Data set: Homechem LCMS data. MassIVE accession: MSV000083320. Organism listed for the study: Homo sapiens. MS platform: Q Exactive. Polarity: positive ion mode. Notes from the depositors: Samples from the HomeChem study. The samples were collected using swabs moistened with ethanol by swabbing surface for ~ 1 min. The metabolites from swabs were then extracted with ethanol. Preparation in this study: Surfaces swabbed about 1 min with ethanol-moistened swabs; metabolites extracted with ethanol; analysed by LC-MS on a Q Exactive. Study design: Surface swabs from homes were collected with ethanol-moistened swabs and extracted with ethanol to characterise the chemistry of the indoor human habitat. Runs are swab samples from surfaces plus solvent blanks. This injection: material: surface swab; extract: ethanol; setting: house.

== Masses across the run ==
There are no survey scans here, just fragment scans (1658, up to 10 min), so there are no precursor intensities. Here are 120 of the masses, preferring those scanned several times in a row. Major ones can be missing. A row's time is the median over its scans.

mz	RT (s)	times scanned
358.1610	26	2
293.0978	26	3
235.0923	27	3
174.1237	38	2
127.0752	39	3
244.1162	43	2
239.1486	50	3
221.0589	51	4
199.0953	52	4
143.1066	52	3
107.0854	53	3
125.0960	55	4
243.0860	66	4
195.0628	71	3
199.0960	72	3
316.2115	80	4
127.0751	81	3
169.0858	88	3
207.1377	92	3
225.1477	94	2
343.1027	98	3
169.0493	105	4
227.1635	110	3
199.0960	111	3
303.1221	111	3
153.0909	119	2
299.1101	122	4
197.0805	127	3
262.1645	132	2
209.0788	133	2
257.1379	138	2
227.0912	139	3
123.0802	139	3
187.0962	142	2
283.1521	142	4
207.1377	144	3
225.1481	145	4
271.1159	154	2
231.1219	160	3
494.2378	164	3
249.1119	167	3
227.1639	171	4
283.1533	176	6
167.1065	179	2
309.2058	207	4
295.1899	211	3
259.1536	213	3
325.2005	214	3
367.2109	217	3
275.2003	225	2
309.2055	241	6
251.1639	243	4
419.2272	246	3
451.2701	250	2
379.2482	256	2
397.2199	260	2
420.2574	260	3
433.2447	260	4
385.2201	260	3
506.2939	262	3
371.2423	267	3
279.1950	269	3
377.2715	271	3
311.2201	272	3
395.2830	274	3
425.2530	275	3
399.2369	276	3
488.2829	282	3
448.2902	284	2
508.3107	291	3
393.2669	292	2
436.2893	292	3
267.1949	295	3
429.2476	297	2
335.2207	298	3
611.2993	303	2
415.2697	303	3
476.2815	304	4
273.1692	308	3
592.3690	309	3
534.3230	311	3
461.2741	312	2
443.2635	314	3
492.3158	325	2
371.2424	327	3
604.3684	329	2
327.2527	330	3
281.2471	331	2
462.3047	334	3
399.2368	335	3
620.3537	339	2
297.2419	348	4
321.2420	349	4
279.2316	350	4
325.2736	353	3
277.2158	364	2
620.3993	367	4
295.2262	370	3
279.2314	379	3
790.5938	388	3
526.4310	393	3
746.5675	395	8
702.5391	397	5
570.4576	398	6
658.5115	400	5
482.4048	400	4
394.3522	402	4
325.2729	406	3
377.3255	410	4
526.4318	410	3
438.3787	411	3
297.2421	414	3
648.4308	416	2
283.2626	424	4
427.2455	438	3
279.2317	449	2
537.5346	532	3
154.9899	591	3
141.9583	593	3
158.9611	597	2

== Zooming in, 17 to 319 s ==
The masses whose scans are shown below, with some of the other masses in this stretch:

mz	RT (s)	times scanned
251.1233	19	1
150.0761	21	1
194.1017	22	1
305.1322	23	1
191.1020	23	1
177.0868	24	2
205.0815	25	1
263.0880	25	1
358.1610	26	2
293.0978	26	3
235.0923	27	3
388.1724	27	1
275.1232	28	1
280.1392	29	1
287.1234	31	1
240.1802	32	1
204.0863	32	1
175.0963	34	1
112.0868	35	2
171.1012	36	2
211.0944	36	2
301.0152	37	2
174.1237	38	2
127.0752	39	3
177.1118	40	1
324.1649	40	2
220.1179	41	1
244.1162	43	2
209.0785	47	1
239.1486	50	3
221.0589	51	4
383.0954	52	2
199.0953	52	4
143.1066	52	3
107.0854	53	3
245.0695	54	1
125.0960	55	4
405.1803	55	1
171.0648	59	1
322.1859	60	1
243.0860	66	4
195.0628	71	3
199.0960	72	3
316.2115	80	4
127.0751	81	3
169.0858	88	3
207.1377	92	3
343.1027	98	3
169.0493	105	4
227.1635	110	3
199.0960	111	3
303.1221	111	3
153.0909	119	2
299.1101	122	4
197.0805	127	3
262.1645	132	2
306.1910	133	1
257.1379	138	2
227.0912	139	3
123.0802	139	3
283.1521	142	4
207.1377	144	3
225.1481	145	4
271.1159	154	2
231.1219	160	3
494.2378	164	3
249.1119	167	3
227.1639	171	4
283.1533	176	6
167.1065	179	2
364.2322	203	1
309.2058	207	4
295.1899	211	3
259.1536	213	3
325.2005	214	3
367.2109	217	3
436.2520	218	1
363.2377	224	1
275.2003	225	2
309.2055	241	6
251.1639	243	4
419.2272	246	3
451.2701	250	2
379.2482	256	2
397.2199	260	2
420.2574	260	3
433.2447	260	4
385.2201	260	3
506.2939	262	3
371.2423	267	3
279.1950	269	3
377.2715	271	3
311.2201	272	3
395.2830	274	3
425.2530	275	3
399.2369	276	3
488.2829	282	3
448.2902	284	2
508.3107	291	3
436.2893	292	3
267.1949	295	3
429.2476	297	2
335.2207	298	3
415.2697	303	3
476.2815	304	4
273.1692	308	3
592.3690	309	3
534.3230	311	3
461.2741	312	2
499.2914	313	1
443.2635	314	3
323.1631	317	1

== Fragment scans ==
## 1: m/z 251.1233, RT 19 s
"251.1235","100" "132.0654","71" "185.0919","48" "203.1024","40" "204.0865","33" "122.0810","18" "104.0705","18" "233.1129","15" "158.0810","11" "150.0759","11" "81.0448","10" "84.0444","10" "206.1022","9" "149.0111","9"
C9H19N2O6+; most likely C9H18N2O6 as [M+H]+. No structure assigned.
Fragment ions:
- 251.1235 C9H19N2O6+ (precursor)
- 233.1129 C9H17N2O5+ (loss of H2O)
- 206.1022 C8H16NO5+ (loss of CH3NO)
- 204.0865 C8H14NO5+ (loss of CH5NO)
- 203.1024 C8H15N2O4+ (loss of CH4O2)
- 185.0919 C8H13N2O3+
- 158.0810 C7H12NO3+ (loss of C2H7NO3)
- 150.0759 C5H12NO4+
- 132.0654 C5H10NO3+
- 122.0810 C4H12NO3+
- 104.0705 C4H10NO2+
- 84.0444 C4H6NO+
- 81.0448 C4H5N2+

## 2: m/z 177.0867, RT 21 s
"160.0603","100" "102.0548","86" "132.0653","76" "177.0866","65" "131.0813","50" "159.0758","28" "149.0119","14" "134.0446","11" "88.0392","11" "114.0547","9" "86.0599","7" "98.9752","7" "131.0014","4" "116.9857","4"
[M+H]+ of C6H12N2O4, probably 2-[2-aminoethyl(carboxymethyl)amino]acetic acid, NCCN(CC(=O)O)CC(=O)O. Class: Carboxylic acids and derivatives.
Possible structures for C6H12N2O4 [M+H]+ (probability):
- 70% 2-[2-aminoethyl(carboxymethyl)amino]acetic acid, NCCN(CC(=O)O)CC(=O)O
- 4% Ethylenediaminediacetic acid, O=C(O)CNCCNCC(=O)O
- 26% other
Fragment ions:
- 177.0866 C6H13N2O4+ (precursor)
- 160.0603 C6H10NO4+ (loss of NH3)
- 159.0758 C6H11N2O3+ (loss of H2O)
- 134.0446 C4H8NO4+ (loss of C2H5N)
- 132.0653 C5H10NO3+ (loss of CH3NO)
- 131.0813 C5H11N2O2+ (loss of CH2O2)
- 114.0547 C5H8NO2+ (loss of CH5NO2)
- 102.0548 C4H8NO2+ (loss of C2H5NO2)
- 88.0392 C3H6NO2+ (loss of C3H7NO2)
- 86.0599 C4H8NO+ (loss of C2H5NO3)

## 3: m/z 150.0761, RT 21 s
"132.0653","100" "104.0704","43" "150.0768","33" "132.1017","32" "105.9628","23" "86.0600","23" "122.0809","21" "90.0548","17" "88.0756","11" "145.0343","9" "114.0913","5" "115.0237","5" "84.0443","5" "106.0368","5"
C5H12NO4+; most likely C5H11NO4 as [M+H]+. No structure assigned.
Possible structures for C5H11NO4 [M+H]+ (probability):
- 18% 2-[[(2R)-1,1-dihydroxypropan-2-yl]amino]acetic acid, CC(NCC(=O)O)C(O)O
- 12% 3-hydroxy-2-(2-hydroxyethylamino)propanoic acid, O=C(O)C(CO)NCCO
- 70% other
Fragment ions:
- 150.0768 C5H12NO4+ (precursor)
- 132.0653 C5H10NO3+ (loss of H2O)
- 122.0809 C4H12NO3+ (loss of CO)
- 104.0704 C4H10NO2+ (loss of CH2O2)
- 90.0548 C3H8NO2+ (loss of C2H4O2)
- 88.0756 C4H10NO+ (loss of CH2O3)
- 86.0600 C4H8NO+ (loss of CH2O2 + H2O)
- 84.0443 C4H6NO+

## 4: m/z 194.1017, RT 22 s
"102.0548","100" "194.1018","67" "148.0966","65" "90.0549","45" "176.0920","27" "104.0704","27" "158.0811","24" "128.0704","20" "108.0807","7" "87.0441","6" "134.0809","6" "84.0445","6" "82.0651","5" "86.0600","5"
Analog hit: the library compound | O=C(O)C(CO)NCC(O)C(O)CO | [M+H]+ | delta -15.9949 | -O. Ion C7H16NO5+, neutral C7H15NO5. The scaffold is a hypothesis.
Fragment ions:
- 194.1018 C7H16NO5+ (precursor)
- 176.0920 C7H14NO4+ (loss of H2O)
- 158.0811 C7H12NO3+ (loss of 2 H2O)
- 148.0966 C6H14NO3+ (loss of CH2O2)
- 128.0704 C6H10NO2+
- 104.0704 C4H10NO2+ (loss of C3H6O3)
- 102.0548 C4H8NO2+ (loss of C3H8O3)
- 90.0549 C3H8NO2+
- 87.0441 C4H7O2+
- 86.0600 C4H8NO+

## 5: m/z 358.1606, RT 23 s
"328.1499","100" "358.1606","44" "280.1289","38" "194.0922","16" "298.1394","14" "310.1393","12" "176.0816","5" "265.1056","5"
C15H24N3O7+ fits the precursor's mass; [M+H]+ of C15H23N3O7. Structure not assigned.
Fragment ions:
- 358.1606 C15H24N3O7+ (precursor)
- 328.1499 C14H22N3O6+ (loss of CH2O)
- 310.1393 C14H20N3O5+ (loss of CH4O2)
- 298.1394 C13H20N3O5+ (loss of C2H4O2)
- 280.1289 C13H18N3O4+ (loss of C2H6O3)
- 194.0922 C9H12N3O2+
- 176.0816 C9H10N3O+

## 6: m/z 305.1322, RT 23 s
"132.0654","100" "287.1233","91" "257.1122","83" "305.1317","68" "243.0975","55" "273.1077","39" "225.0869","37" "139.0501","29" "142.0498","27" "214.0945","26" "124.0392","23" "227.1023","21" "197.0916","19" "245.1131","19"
Fragments with one fitting formula: 142.0498 C6H8NO3+, 139.0501 C6H7N2O2+, 132.0654 C5H10NO3+, 124.0392 C6H6NO2+. No formula scored well. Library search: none.

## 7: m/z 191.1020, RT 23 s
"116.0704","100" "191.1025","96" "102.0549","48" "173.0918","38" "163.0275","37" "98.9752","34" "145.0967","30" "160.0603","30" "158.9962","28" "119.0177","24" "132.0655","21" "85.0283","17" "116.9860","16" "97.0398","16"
C7H15N2O4+; most likely C7H14N2O4 as [M+H]+. No structure assigned.
Fragment ions:
- 191.1025 C7H15N2O4+ (precursor)
- 173.0918 C7H13N2O3+ (loss of H2O)
- 160.0603 C6H10NO4+ (loss of CH5N)
- 145.0967 C6H13N2O2+ (loss of CH2O2)
- 132.0655 C5H10NO3+ (loss of C2H5NO)
- 116.0704 C5H10NO2+ (loss of C2H5NO2)
- 102.0549 C4H8NO2+ (loss of C3H7NO2)
- 97.0398 C4H5N2O+
- 85.0283 C4H5O2+

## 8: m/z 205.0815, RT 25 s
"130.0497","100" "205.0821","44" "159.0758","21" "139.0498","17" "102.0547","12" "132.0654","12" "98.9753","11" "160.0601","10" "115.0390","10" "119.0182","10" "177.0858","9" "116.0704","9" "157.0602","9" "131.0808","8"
C7H13N2O5+; most likely C7H12N2O5 as [M+H]+. No structure assigned.
Possible structures for C7H12N2O5 [M+H]+ (probability):
- 19% glycyl-glutamate, NCC(=O)NC(CCC(=O)O)C(=O)O
- 81% other
Fragment ions:
- 205.0821 C7H13N2O5+ (precursor)
- 177.0858 C6H13N2O4+ (loss of CO)
- 160.0601 C6H10NO4+ (loss of CH3NO)
- 159.0758 C6H11N2O3+ (loss of CH2O2)
- 157.0602 C6H9N2O3+ (loss of CH4O2)
- 139.0498 C6H7N2O2+
- 132.0654 C5H10NO3+ (loss of C2H3NO2)
- 131.0808 C5H11N2O2+ (loss of C2H2O3)
- 130.0497 C5H8NO3+ (loss of C2H5NO2)
- 116.0704 C5H10NO2+ (loss of C2H3NO3)
- 115.0390 C5H7O3+ (loss of C2H6N2O2)
- 102.0547 C4H8NO2+

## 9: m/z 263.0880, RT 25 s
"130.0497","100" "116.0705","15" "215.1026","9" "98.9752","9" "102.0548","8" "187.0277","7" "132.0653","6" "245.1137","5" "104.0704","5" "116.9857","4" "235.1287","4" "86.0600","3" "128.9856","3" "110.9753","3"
Tentative composition C12H16NaO5+. Another ion of the same compound would help confirm this. Much of the strong signal is not assigned to this ion.

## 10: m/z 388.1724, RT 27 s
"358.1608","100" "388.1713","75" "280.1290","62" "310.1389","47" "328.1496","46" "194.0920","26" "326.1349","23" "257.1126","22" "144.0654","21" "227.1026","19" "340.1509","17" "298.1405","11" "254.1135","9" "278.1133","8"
Neutral losses: CH2O to 358.1608. Fragments with one fitting formula: 144.0654 C6H10NO3+. Candidate ion formulas, none certain: C16H26N3O8+, score 0.11. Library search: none.

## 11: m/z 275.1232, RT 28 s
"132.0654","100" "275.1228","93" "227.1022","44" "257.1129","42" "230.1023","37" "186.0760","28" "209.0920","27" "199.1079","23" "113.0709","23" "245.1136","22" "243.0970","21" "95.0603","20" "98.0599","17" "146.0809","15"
Ion formula C11H19N2O6+; adduct and structure open. Class: Carboxylic acids and derivatives.
Fragment ions:
- 275.1228 C11H19N2O6+ (precursor)
- 257.1129 C11H17N2O5+ (loss of H2O)
- 245.1136 C10H17N2O5+ (loss of CH2O)
- 243.0970 C10H15N2O5+ (loss of CH4O)
- 230.1023 C10H16NO5+ (loss of CH3NO)
- 227.1022 C10H15N2O4+ (loss of CH4O2)
- 209.0920 C10H13N2O3+
- 199.1079 C9H15N2O3+ (loss of C2H4O3)
- 186.0760 C8H12NO4+ (loss of C3H7NO2)
- 146.0809 C6H12NO3+
- 132.0654 C5H10NO3+
- 113.0709 C5H9N2O+
- 98.0599 C5H8NO+
- 95.0603 C5H7N2+

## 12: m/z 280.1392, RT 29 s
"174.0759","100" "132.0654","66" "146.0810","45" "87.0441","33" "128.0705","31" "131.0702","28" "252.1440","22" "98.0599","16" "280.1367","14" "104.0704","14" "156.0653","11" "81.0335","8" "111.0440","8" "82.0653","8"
C11H22NO7+; most likely C11H21NO7 as [M+H]+. No structure assigned.
Fragment ions:
- 280.1367 C11H22NO7+ (precursor)
- 252.1440 C10H22NO6+ (loss of CO)
- 174.0759 C7H12NO4+
- 146.0810 C6H12NO3+
- 132.0654 C5H10NO3+
- 131.0702 C6H11O3+
- 128.0705 C6H10NO2+
- 111.0440 C6H7O2+
- 104.0704 C4H10NO2+
- 98.0599 C5H8NO+
- 87.0441 C4H7O2+
- 82.0653 C5H8N+
- 81.0335 C5H5O+

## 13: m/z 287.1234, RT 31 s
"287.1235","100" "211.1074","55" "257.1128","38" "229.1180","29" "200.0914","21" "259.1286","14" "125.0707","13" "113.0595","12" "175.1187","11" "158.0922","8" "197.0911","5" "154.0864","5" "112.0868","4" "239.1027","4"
Tentative composition C12H19N2O6+.
Fragment ions:
- 287.1235 C12H19N2O6+ (precursor)
- 259.1286 C11H19N2O5+ (loss of CO)
- 257.1128 C11H17N2O5+ (loss of CH2O)
- 239.1027 C11H15N2O4+ (loss of CH4O2)
- 229.1180 C10H17N2O4+ (loss of C2H2O2)
- 211.1074 C10H15N2O3+ (loss of C2H4O3)
- 200.0914 C9H14NO4+ (loss of C3H5NO2)
- 197.0911 C9H13N2O3+ (loss of C3H6O3)
- 154.0864 C8H12NO2+
- 125.0707 C6H9N2O+
- 113.0595 C6H9O2+

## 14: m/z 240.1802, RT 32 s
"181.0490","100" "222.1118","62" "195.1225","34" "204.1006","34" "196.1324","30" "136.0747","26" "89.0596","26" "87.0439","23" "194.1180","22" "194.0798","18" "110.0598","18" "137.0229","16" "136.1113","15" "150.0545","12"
Ion formula C10H26NO5+; adduct and structure open. This scan alone may not settle the call.

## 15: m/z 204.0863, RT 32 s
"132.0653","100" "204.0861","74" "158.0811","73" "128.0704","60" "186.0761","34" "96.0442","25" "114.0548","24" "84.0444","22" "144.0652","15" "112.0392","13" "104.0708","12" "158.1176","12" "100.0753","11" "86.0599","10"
Ion formula C8H14NO5+; adduct and structure open.
Fragment ions:
- 204.0861 C8H14NO5+ (precursor)
- 186.0761 C8H12NO4+ (loss of H2O)
- 158.0811 C7H12NO3+ (loss of CH2O2)
- 144.0652 C6H10NO3+ (loss of C2H4O2)
- 132.0653 C5H10NO3+ (loss of C3H4O2)
- 128.0704 C6H10NO2+ (loss of C2H4O3)
- 114.0548 C5H8NO2+ (loss of C3H6O3)
- 112.0392 C5H6NO2+ (loss of C3H8O3)
- 104.0708 C4H10NO2+
- 100.0753 C5H10NO+
- 96.0442 C5H6NO+
- 86.0599 C4H8NO+
- 84.0444 C4H6NO+

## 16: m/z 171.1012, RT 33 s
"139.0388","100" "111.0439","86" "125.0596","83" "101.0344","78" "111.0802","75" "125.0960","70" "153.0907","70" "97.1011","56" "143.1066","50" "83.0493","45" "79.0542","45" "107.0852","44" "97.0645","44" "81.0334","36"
C9H15O3+; most likely C9H14O3 as [M+H]+. No structure assigned.
Possible structures for C9H14O3 [M+H]+ (probability):
- 16% 4-hydroxybut-2-enyl 2-methylbut-2-enoate, CC=C(C)C(=O)OCC=CCO
- 6% 4-hydroxybut-2-enyl 3-methylbut-2-enoate, CC(C)=CC(=O)OCC=CCO
- 78% other
Fragment ions:
- 153.0907 C9H13O2+ (loss of H2O)
- 143.1066 C8H15O2+ (loss of CO)
- 125.0596 C7H9O2+ (loss of C2H6O)
- 111.0802 C7H11O+ (loss of C2H4O2)
- 111.0439 C6H7O2+ (loss of C3H8O)
- 107.0852 C8H11+ (loss of CH2O2 + H2O)
- 97.1011 C7H13+ (loss of C2H2O3)
- 97.0645 C6H9O+ (loss of C3H6O2)
- 83.0493 C5H7O+ (loss of C4H8O2)
- 81.0334 C5H5O+ (loss of C4H10O2)
- 79.0542 C6H7+ (loss of C3H8O3)

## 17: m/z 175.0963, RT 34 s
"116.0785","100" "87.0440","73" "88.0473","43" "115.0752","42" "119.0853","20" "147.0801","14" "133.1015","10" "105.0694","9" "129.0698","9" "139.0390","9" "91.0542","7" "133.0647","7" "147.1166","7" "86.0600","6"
C8H15O4+; most likely C8H14O4 as [M+H]+. No structure assigned.

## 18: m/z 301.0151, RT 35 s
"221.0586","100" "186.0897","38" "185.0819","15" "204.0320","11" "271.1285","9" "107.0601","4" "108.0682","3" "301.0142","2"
Neutral losses: SO3 to 221.0586. Candidate ion formulas, none certain: C10H10ClN4O3S+, score 0.32. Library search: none.

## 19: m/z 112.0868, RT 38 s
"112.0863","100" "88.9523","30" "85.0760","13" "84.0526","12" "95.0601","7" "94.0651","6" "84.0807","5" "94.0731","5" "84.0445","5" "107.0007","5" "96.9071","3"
C5H10N3+; most likely C5H9N3 as [M+H]+. No structure assigned.

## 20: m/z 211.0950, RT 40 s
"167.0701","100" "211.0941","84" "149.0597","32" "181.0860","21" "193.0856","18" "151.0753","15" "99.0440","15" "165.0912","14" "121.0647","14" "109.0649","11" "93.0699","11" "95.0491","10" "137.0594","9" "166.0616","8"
Neutral losses: H2O to 193.0856. Fragments with one fitting formula: 165.0912 C10H13O2+, 121.0647 C8H9O+, 109.0649 C7H9O+, 99.0440 C5H7O2+, 95.0491 C6H7O+, 93.0699 C7H9+. No formula scored well. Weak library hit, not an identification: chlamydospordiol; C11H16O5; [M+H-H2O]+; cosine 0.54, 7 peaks. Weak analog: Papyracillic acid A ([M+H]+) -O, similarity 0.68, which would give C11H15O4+.

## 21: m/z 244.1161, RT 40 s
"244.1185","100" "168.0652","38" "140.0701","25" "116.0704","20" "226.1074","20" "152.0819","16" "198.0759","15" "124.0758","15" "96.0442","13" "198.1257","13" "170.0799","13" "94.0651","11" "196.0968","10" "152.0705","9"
C11H18NO5+; most likely C11H17NO5 as [M+H]+. No structure assigned.
Fragment ions:
- 244.1185 C11H18NO5+ (precursor)
- 226.1074 C11H16NO4+ (loss of H2O)
- 198.0759 C9H12NO4+ (loss of C2H6O)
- 196.0968 C10H14NO3+ (loss of CH4O2)
- 168.0652 C8H10NO3+ (loss of C3H8O2)
- 152.0705 C8H10NO2+ (loss of C3H8O3)
- 140.0701 C7H10NO2+
- 124.0758 C7H10NO+
- 116.0704 C5H10NO2+
- 96.0442 C5H6NO+
- 94.0651 C6H8N+

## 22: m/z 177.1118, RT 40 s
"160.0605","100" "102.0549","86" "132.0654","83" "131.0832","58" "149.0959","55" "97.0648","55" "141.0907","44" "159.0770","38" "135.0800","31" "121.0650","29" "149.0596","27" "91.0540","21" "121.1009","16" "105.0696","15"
Tentative composition C8H17O4+. Much of the strong signal is not assigned to this ion.

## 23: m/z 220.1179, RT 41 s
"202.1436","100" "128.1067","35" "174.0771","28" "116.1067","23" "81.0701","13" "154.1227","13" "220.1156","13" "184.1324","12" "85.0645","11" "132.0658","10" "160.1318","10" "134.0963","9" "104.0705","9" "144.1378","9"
Ion formula C9H18NO5+; adduct and structure open. This scan alone may not settle the call.

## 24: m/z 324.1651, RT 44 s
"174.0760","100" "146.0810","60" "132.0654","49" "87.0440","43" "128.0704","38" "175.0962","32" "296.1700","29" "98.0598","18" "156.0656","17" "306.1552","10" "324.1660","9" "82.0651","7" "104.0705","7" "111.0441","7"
Tentative composition C13H26NO8+.
Fragment ions:
- 324.1660 C13H26NO8+ (precursor)
- 306.1552 C13H24NO7+ (loss of H2O)
- 296.1700 C12H26NO7+ (loss of CO)
- 175.0962 C8H15O4+
- 174.0760 C7H12NO4+
- 156.0656 C7H10NO3+
- 146.0810 C6H12NO3+
- 132.0654 C5H10NO3+
- 128.0704 C6H10NO2+
- 111.0441 C6H7O2+
- 104.0705 C4H10NO2+
- 98.0598 C5H8NO+
- 87.0440 C4H7O2+
- 82.0651 C5H8N+

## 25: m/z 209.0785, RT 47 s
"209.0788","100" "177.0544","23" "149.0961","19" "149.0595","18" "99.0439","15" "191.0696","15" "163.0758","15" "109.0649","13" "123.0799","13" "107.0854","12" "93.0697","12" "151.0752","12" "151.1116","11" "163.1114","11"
C9H14NaO4+; most likely C9H14O4 as [M+Na]+. No structure assigned. Another ion of the same compound would help confirm this.
Fragment ions:
- 209.0788 C9H14NaO4+ (precursor)
- 151.0752 C9H11O2+
- 149.0595 C9H9O2+
- 109.0649 C7H9O+
- 107.0854 C8H11+
- 99.0439 C5H7O2+
- 93.0697 C7H9+

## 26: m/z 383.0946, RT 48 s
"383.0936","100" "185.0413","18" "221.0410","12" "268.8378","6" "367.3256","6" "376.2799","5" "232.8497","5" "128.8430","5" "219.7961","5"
Tentative composition C15H20NaO10+.

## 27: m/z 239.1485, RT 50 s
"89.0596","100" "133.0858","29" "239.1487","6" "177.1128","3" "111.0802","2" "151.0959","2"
[M+H]+ of C10H22O6, probably pentaethylene glycol, OCCOCCOCCOCCOCCO. Class: Organooxygen compounds.
Possible structures for C10H22O6 [M+H]+ (probability):
- 88% pentaethylene glycol, OCCOCCOCCOCCOCCO
- 12% other
Fragment ions:
- 239.1487 C10H23O6+ (precursor)
- 89.0596 C4H9O2+ (piece *CCOCCO)

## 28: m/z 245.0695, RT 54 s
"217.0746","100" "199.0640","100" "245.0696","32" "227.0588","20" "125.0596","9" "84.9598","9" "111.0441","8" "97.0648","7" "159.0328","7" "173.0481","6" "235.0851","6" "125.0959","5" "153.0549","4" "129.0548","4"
Reads as metal adduct ion.

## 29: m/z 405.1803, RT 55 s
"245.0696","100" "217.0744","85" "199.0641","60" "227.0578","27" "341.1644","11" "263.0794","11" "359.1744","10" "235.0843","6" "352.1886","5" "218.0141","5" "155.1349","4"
Neutral losses: CH2O2 to 359.1744, CH2O2 + H2O to 341.1644. Candidate ion formulas, none certain: C16H29N4O6S+, score 0.18. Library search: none.

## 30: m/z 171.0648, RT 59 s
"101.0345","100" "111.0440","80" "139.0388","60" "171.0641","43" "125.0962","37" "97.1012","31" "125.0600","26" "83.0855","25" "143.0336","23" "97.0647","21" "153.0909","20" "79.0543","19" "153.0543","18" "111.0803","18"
C8H11O4+; most likely C8H10O4 as [M+H]+. No structure assigned.
Fragment ions:
- 171.0641 C8H11O4+ (precursor)
- 153.0543 C8H9O3+ (loss of H2O)
- 143.0336 C6H7O4+ (loss of C2H4)
- 139.0388 C7H7O3+ (loss of CH4O)
- 125.0600 C7H9O2+ (loss of CH2O2)
- 111.0440 C6H7O2+ (loss of C2H4O2)
- 97.0647 C6H9O+ (loss of C2H2O3)
- 83.0855 C6H11+ (loss of C2O4)
- 79.0543 C6H7+ (loss of C2H4O4)

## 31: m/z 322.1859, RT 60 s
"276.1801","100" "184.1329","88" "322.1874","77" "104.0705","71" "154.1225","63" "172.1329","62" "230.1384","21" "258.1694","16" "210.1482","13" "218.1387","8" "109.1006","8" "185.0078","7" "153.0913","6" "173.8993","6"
C14H28NO7+; most likely C14H27NO7 as [M+H]+. No structure assigned. Class: Carboxylic acids and derivatives.
Possible structures for C14H27NO7 [M+H]+ (probability):
- 22% O=C(O)CCCCCCCC(NCC(O)C(O)CO)C(=O)O (in silico)
- 78% other
Fragment ions:
- 322.1874 C14H28NO7+ (precursor)
- 276.1801 C13H26NO5+ (loss of CH2O2)
- 258.1694 C13H24NO4+ (loss of CH2O2 + H2O)
- 230.1384 C11H20NO4+ (loss of C3H8O3)
- 218.1387 C10H20NO4+
- 210.1482 C12H20NO2+
- 184.1329 C10H18NO2+
- 172.1329 C9H18NO2+
- 154.1225 C9H16NO+
- 153.0913 C9H13O2+
- 109.1006 C8H13+
- 104.0705 C4H10NO2+

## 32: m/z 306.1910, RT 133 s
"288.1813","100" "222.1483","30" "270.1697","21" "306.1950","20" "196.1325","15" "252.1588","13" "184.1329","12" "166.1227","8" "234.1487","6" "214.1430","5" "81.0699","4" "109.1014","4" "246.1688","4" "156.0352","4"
C14H28NO6+; most likely C14H27NO6 as [M+H]+. No structure assigned.
Fragment ions:
- 288.1813 C14H26NO5+ (loss of H2O)
- 270.1697 C14H24NO4+ (loss of 2 H2O)
- 252.1588 C14H22NO3+ (loss of 3 H2O)
- 234.1487 C14H20NO2+
- 222.1483 C13H20NO2+
- 214.1430 C11H20NO3+ (loss of C3H8O3)
- 196.1325 C11H18NO2+
- 184.1329 C10H18NO2+
- 166.1227 C10H16NO+
- 109.1014 C8H13+
- 81.0699 C6H9+

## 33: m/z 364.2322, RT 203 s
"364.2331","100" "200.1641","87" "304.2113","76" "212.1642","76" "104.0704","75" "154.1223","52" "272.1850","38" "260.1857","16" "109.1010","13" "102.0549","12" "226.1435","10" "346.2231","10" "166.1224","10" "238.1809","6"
C17H34NO7+; most likely C17H33NO7 as [M+H]+. No structure assigned. Class: Carboxylic acids and derivatives.
Fragment ions:
- 364.2331 C17H34NO7+ (precursor)
- 346.2231 C17H32NO6+ (loss of H2O)
- 304.2113 C15H30NO5+ (loss of C2H4O2)
- 272.1850 C14H26NO4+ (loss of C3H8O3)
- 260.1857 C13H26NO4+
- 238.1809 C14H24NO2+
- 212.1642 C12H22NO2+
- 200.1641 C11H22NO2+
- 166.1224 C10H16NO+
- 154.1223 C9H16NO+
- 109.1010 C8H13+
- 104.0704 C4H10NO2+
- 102.0549 C4H8NO2+

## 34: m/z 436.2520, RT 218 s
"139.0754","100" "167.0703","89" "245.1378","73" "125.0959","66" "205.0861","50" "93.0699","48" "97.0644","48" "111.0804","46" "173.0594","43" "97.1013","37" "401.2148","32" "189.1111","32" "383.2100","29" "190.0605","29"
Ion formula C20H38NO9+; adduct and structure open.
Fragment ions:
- 401.2148 C20H33O8+ (loss of H2O + NH3)
- 245.1378 C12H21O5+
- 205.0861 C12H13O3+
- 189.1111 C9H17O4+
- 173.0594 C11H9O2+
- 167.0703 C9H11O3+
- 139.0754 C8H11O2+
- 111.0804 C7H11O+
- 97.1013 C7H13+
- 97.0644 C6H9O+
- 93.0699 C7H9+

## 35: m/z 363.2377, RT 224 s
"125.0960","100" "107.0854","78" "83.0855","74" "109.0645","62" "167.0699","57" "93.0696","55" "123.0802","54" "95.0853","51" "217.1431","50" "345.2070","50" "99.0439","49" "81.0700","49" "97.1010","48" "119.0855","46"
C18H35O7+; most likely C18H34O7 as [M+H]+. No structure assigned. Class: Fatty Acyls. This scan alone may not settle the call.
Possible structures for C18H34O7 [M+H]+ (probability):
- 33% CCC(CO)(COC(=O)CCCCCO)COC(=O)CCCCCO
- 67% other
Fragment ions:
- 217.1431 C11H21O4+
- 167.0699 C9H11O3+
- 119.0855 C9H11+
- 109.0645 C7H9O+
- 107.0854 C8H11+
- 99.0439 C5H7O2+
- 97.1010 C7H13+
- 95.0853 C7H11+
- 93.0696 C7H9+
- 83.0855 C6H11+
- 81.0700 C6H9+

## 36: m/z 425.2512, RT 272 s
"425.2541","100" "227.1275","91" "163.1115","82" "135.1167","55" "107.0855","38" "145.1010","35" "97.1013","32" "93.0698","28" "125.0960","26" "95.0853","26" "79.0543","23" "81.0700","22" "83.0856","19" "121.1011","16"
Level 3: related to the [M+H-H2O]+ ion of 2-[5-[2-[2-[5-(2-oxopropyl)oxolan-2-yl]propanoyloxy]butyl]oxolan-2-yl]propanoic acid, CCC(CC1CCC(C(C)C(=O)O)O1)OC(=O)C(C)C1CCC(CC(C)=O)O1, with +C2H4O (+44.0262 Da). Ion formula C23H37O7+. The formula is firmer than the structure.
Fragment ions:
- 425.2541 C23H37O7+ (precursor)
- 227.1275 C12H19O4+
- 163.1115 C11H15O+
- 145.1010 C11H13+
- 135.1167 C10H15+
- 107.0855 C8H11+
- 97.1013 C7H13+
- 95.0853 C7H11+
- 93.0698 C7H9+
- 81.0700 C6H9+
- 79.0543 C6H7+

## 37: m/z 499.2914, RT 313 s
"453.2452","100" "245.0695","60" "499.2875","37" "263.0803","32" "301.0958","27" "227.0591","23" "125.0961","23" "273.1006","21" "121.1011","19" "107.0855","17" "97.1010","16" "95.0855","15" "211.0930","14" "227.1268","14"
Fragments with one fitting formula: 107.0855 C8H11+, 97.1010 C7H13+, 95.0855 C7H11+. No formula scored well. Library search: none.

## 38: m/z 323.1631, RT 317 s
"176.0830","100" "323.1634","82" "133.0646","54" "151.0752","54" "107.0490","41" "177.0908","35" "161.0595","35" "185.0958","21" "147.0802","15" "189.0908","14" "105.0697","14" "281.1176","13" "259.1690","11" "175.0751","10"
Formula only (level 4): ion C21H23O3+; adduct uncertain.
Fragment ions:
- 323.1634 C21H23O3+ (precursor)
- 281.1176 C18H17O3+ (loss of C3H6)
- 189.0908 C12H13O2+
- 185.0958 C13H13O+
- 177.0908 C11H13O2+
- 176.0830 C11H12O2+•
- 175.0751 C11H11O2+
- 161.0595 C10H9O2+
- 151.0752 C9H11O2+
- 147.0802 C10H11O+
- 133.0646 C9H9O+
- 107.0490 C7H7O+
- 105.0697 C8H9+

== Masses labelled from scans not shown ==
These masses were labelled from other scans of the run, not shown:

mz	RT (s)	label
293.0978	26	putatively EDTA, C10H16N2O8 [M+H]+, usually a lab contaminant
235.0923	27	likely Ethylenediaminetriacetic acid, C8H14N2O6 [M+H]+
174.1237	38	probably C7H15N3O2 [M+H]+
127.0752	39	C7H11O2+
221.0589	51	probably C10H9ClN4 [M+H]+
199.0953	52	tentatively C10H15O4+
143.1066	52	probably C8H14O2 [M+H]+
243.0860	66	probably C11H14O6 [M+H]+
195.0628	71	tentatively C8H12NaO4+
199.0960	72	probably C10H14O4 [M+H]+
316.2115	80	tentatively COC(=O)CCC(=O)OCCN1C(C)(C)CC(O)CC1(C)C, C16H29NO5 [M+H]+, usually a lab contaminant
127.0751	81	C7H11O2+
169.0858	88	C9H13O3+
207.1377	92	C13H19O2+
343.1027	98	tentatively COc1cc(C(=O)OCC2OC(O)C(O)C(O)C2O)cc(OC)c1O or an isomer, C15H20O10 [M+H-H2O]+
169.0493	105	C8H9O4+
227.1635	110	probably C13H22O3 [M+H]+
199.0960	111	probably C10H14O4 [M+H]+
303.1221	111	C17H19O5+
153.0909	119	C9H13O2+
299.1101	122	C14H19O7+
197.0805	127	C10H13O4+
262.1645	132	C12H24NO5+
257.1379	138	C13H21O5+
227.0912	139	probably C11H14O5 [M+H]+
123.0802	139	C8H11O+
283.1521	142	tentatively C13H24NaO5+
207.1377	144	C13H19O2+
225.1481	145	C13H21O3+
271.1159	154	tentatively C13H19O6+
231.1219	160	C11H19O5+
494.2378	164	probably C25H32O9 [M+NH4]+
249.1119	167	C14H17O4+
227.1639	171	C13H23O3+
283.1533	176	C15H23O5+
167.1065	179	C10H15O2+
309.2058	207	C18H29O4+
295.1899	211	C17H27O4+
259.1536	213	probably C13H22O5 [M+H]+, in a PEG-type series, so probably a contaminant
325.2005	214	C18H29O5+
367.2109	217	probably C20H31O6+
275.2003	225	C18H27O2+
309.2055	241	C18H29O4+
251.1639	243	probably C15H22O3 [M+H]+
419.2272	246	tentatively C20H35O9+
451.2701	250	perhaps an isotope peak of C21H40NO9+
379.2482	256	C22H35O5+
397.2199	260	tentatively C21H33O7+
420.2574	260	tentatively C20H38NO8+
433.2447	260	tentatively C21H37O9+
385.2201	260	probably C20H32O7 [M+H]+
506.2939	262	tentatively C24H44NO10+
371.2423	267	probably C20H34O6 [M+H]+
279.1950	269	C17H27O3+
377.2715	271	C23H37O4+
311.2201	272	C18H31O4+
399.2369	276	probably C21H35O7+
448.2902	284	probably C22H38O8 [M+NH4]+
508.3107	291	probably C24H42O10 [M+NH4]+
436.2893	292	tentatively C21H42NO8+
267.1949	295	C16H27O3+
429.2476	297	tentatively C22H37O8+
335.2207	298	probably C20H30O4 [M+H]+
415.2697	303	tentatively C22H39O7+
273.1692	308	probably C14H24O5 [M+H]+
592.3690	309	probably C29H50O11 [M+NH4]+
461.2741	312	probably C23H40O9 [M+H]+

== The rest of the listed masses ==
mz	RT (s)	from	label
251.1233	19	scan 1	probably C9H18N2O6 [M+H]+
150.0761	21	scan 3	probably C5H11NO4 [M+H]+
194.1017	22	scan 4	probably C7H15NO5 [M+H]+
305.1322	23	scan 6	unlabelled
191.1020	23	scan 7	probably C7H14N2O4 [M+H]+
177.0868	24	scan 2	likely 2-[2-aminoethyl(carboxymethyl)amino]acetic acid, C6H12N2O4 [M+H]+, usually a lab contaminant
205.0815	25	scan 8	probably C7H12N2O5 [M+H]+
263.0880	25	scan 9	tentatively C12H16NaO5+ (the spectrum may be mixed)
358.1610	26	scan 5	probably C15H23N3O7 [M+H]+
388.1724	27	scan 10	unlabelled
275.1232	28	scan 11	C11H19N2O6+
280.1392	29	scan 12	probably C11H21NO7 [M+H]+
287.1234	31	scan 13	tentatively C12H19N2O6+
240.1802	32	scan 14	probably C10H26NO5+
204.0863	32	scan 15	C8H14NO5+
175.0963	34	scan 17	probably C8H14O4 [M+H]+
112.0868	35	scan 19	probably C5H9N3 [M+H]+
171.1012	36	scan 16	probably C9H14O3 [M+H]+
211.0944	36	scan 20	unlabelled
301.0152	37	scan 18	unlabelled
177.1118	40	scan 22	tentatively C8H17O4+ (the spectrum may be mixed)
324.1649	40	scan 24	tentatively C13H26NO8+
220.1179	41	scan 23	probably C9H18NO5+
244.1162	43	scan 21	probably C11H17NO5 [M+H]+
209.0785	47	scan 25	probably C9H14O4 [M+Na]+
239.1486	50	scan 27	likely pentaethylene glycol, C10H22O6 [M+H]+, usually a lab contaminant
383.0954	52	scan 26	tentatively C15H20NaO10+
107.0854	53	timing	probably [M+H-2H2O]+ of the molecule that gives 143.1066 (C8H14O2)
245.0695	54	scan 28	probably a metal adduct ion
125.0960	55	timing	probably [M+H-H2O]+ of the molecule that gives 143.1066 (C8H14O2)
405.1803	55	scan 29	unlabelled
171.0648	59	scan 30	probably C8H10O4 [M+H]+
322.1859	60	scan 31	probably C14H27NO7 [M+H]+
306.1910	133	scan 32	probably C14H27NO6 [M+H]+
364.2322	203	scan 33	probably C17H33NO7 [M+H]+
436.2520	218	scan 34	C20H38NO9+
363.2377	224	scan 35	probably C18H34O7 [M+H]+
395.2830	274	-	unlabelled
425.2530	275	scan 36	C23H37O7+
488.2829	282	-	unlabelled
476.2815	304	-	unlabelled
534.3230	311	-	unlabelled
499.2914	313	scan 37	unlabelled
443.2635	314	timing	probably [M+H-H2O]+ of the molecule that gives 461.2741 (C23H40O9)
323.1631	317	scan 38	C21H23O3+

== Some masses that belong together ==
- At 52 s, 3 masses probably come from one molecule, C8H14O2: 143.1066 [M+H]+, 125.0960 [M+H-H2O]+ and 107.0854 [M+H-2H2O]+.
- At 312 s, 2 masses probably come from one molecule, C23H40O9: 461.2741 [M+H]+ and 443.2635 [M+H-H2O]+.